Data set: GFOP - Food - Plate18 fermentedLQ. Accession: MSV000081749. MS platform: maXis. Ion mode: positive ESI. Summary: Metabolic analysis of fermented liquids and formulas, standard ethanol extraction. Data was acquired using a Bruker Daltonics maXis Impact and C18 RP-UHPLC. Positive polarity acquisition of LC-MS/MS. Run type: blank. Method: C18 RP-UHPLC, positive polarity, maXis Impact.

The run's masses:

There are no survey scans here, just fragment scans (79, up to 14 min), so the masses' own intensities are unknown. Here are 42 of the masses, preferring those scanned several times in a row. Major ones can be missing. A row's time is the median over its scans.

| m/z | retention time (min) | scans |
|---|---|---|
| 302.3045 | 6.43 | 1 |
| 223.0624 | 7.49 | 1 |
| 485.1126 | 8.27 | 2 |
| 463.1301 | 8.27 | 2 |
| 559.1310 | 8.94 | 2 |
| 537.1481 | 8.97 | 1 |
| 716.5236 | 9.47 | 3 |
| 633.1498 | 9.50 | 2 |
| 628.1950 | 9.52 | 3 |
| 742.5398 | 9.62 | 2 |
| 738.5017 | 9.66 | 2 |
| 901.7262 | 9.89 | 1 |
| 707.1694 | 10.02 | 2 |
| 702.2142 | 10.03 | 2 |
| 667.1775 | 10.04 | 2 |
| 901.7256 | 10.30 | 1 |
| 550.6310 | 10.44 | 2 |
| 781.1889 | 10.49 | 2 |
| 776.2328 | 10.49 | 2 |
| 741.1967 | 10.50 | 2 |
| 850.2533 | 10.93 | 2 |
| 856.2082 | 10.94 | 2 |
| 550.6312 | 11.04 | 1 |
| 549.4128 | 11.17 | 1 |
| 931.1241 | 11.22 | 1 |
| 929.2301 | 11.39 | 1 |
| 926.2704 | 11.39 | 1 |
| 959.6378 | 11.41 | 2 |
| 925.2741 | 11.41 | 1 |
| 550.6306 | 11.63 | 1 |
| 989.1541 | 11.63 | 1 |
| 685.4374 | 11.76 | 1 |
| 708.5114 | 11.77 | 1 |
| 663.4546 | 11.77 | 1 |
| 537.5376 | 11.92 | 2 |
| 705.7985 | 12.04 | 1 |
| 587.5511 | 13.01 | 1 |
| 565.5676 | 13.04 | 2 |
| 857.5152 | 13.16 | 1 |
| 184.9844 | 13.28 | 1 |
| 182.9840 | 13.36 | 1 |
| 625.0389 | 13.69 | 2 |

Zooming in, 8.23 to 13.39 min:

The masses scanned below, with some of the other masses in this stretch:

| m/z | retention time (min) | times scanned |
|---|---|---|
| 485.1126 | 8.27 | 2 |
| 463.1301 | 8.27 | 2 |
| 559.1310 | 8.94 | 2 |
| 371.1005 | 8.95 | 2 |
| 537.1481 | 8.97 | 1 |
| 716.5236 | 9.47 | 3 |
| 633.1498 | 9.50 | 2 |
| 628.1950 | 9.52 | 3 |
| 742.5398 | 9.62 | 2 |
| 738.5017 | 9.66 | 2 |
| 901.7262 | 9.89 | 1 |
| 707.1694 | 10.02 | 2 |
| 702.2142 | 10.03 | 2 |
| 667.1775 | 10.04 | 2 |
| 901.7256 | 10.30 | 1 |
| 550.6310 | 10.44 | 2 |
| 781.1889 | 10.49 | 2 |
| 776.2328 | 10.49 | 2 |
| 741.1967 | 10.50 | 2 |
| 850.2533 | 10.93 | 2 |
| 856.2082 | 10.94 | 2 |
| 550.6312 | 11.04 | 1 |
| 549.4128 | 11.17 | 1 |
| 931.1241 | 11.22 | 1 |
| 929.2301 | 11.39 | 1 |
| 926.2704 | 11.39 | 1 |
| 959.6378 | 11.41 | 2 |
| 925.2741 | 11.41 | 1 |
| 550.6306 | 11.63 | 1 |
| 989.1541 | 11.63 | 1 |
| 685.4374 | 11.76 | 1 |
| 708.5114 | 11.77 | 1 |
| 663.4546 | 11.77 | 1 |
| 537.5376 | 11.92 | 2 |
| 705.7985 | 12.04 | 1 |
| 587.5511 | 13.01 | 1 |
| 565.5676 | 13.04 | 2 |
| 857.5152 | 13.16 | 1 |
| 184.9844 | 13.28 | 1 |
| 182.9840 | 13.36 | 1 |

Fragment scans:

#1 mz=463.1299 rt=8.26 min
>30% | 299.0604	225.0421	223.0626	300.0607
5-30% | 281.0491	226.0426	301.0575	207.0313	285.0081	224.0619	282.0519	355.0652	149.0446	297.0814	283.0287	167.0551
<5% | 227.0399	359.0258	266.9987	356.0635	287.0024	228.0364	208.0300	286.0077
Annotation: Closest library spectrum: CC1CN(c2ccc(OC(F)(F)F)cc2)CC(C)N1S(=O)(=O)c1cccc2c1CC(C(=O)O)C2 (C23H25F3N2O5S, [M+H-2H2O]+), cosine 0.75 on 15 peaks; too weak to name it. Formula: undetermined.

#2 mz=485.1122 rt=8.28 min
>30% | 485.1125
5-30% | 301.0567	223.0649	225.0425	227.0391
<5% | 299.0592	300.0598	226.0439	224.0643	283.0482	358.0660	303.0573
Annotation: Likely siloxane background ion. A better scan would help confirm this.

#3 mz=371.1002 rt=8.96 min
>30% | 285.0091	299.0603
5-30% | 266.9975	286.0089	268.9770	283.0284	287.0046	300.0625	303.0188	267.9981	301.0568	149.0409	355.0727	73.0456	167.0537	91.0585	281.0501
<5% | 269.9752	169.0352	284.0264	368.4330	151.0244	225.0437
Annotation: Likely siloxane background ion.

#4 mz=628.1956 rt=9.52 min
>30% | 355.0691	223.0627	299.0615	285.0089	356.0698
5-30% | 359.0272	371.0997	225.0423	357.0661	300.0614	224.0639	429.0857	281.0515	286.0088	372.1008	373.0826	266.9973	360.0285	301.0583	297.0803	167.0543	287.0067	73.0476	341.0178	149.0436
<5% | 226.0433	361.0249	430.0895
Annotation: Likely siloxane background ion.

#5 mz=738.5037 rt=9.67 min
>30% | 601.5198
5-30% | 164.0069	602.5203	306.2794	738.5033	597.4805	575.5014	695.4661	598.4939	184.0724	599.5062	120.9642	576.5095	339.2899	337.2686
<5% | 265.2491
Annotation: Ion formula probably C39H74NNaO8P+.
Annotated peaks: 738.5033: C39H74NNaO8P+ (precursor); 695.4661: C37H69NaO8P+ loss of C2H5N; 339.2899: C21H39O3+; 306.2794: C20H36NO+; 265.2491: C16H34NaO+; 164.0069: C6H5NaO4+•

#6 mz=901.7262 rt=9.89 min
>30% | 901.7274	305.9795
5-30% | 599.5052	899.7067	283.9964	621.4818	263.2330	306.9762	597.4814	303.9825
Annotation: Ion formula probably C59H97O6+.

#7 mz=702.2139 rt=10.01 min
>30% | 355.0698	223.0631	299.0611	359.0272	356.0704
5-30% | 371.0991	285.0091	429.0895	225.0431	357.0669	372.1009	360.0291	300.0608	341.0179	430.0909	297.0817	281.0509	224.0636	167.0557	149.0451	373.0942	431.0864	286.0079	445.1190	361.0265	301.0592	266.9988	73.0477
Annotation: Likely siloxane background ion.

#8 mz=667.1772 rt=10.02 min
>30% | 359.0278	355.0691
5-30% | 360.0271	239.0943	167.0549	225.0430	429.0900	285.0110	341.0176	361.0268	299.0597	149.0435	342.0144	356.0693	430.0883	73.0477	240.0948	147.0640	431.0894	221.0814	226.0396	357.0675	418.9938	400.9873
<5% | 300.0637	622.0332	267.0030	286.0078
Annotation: Likely siloxane background ion.

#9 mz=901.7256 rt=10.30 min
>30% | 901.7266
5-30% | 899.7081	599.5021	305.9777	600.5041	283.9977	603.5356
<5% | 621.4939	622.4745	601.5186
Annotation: Ion formula probably C57H98NaO6+.

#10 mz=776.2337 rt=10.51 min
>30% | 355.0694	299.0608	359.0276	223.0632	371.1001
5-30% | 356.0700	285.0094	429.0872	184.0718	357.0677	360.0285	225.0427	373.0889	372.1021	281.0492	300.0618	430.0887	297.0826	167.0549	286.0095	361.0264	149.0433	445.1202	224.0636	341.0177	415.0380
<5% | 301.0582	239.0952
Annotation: Likely siloxane background ion.

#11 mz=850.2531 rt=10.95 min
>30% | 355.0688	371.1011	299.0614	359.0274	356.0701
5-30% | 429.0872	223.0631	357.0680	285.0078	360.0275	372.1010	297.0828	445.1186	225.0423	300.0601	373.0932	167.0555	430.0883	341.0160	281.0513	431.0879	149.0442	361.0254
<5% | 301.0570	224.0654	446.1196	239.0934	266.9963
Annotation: Likely siloxane background ion.

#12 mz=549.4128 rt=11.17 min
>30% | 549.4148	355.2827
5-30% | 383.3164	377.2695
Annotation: Ion formula probably C31H58NaO6+.
Annotated peaks: 549.4148: C31H58NaO6+ (precursor); 383.3164: C23H43O4+ loss of C8H15NaO2

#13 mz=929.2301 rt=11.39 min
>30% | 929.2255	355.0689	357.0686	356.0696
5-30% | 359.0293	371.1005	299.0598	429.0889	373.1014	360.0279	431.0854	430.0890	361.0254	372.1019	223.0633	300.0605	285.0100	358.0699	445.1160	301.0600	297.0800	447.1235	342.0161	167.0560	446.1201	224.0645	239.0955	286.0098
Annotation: Likely siloxane background ion.

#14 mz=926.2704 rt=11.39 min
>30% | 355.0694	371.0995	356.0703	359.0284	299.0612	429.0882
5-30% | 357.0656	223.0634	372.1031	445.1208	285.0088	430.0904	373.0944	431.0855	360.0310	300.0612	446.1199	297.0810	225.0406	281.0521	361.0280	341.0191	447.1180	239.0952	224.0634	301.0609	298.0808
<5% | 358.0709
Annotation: Likely siloxane background ion.

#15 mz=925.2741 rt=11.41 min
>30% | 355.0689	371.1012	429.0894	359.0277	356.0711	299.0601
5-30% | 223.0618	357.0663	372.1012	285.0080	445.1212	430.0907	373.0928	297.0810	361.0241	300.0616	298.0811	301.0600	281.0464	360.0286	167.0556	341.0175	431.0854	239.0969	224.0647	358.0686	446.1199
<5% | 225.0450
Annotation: Likely siloxane background ion.

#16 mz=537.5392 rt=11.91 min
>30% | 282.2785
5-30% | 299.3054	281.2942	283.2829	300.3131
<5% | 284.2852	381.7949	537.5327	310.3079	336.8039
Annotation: [M+H]+ of C34H68N2O2; a weak lead is N-[2-(hexadecanoylamino)ethyl]hexadecanamide, CCCCCCCCCCCCCCCC(=O)NCCNC(=O)CCCCCCCCCCCCCCC or something close to it.
Annotated peaks: 537.5327: C34H69N2O2+ (precursor); 299.3054: C18H39N2O+; 282.2785: C18H36NO+; 281.2942: C18H37N2+

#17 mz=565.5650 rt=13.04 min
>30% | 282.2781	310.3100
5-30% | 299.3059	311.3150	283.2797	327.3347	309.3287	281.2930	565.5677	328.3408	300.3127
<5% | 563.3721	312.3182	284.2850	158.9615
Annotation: Ion formula probably C36H73N2O2+. This spectrum alone may not be enough to confirm it.
Annotated peaks: 565.5677: C36H73N2O2+ (precursor); 310.3100: C20H40NO+; 299.3059: C18H39N2O+; 282.2781: C18H36NO+
Structure candidates for C36H72N2O2 [M+H]+, most likely first: N-[2-(hexadecanoylamino)ethyl]octadecanamide, CCCCCCCCCCCCCCCCCC(=O)NCCNC(=O)CCCCCCCCCCCCCCC 10%; CCCCCCCCCCCCCCCC(=O)NCCN(CC)C(=O)CCCCCCCCCCCCCCC (in silico) 4%; something else 86%

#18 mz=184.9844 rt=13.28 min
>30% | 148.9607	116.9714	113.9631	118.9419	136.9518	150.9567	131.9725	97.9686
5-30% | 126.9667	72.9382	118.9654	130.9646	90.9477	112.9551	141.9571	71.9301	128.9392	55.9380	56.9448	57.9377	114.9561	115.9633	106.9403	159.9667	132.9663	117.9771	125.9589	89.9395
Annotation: Likely inorganic or metal-containing ion.

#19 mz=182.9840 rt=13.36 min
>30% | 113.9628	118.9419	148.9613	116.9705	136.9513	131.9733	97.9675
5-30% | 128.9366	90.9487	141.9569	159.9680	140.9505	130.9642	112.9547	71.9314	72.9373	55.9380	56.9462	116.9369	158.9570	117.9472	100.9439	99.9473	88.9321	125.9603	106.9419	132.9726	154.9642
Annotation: Likely inorganic or metal-containing ion.

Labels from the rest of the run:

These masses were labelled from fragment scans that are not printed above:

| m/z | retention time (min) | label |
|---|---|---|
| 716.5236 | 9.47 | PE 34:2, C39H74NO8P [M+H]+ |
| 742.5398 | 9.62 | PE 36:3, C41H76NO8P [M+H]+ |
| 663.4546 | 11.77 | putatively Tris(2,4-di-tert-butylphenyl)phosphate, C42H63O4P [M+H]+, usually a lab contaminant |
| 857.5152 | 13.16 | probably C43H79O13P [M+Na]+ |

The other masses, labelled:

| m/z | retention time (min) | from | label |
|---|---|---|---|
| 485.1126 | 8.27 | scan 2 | probably a siloxane background ion |
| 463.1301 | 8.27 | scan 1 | not assigned |
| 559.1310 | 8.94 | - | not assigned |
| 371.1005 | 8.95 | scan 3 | probably a siloxane background ion |
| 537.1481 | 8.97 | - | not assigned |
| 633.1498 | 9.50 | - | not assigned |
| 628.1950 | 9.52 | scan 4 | probably a siloxane background ion |
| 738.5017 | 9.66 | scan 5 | tentatively C39H74NNaO8P+ |
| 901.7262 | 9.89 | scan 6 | tentatively C59H97O6+ |
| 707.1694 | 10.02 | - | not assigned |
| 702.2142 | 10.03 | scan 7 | probably a siloxane background ion |
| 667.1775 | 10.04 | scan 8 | probably a siloxane background ion |
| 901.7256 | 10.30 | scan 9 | tentatively C57H98NaO6+ |
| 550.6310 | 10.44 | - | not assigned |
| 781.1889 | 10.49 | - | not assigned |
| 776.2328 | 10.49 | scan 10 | probably a siloxane background ion |
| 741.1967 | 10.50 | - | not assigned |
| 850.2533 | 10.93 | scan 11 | probably a siloxane background ion |
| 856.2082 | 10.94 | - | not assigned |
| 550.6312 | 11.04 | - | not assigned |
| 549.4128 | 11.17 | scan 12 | tentatively C31H58NaO6+ |
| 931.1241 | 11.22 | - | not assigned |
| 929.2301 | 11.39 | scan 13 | probably a siloxane background ion |
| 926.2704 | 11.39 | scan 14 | probably a siloxane background ion |
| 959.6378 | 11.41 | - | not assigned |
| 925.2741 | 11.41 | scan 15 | probably a siloxane background ion |
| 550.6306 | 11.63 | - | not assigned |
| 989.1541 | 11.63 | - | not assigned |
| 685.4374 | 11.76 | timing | probably [M+Na]+ of the molecule that gives 663.4546 (putatively Tris(2,4-di-tert-butylphenyl)phosphate), usually a lab contaminant |
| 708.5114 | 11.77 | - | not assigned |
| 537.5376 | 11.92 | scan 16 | tentatively N-[2-(hexadecanoylamino)ethyl]hexadecanamide or an isomer, C34H68N2O2 [M+H]+, usually a lab contaminant |
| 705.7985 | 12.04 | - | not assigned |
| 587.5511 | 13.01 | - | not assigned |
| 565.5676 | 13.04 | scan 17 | tentatively C36H73N2O2+ |
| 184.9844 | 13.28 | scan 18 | probably an inorganic or metal-containing ion |
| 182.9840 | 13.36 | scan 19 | probably an inorganic or metal-containing ion |

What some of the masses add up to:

- At 11.77 min, 2 masses probably come from one molecule, putatively Tris(2,4-di-tert-butylphenyl)phosphate (C42H63O4P), usually a lab contaminant: 663.4546 [M+H]+ and 685.4374 [M+Na]+.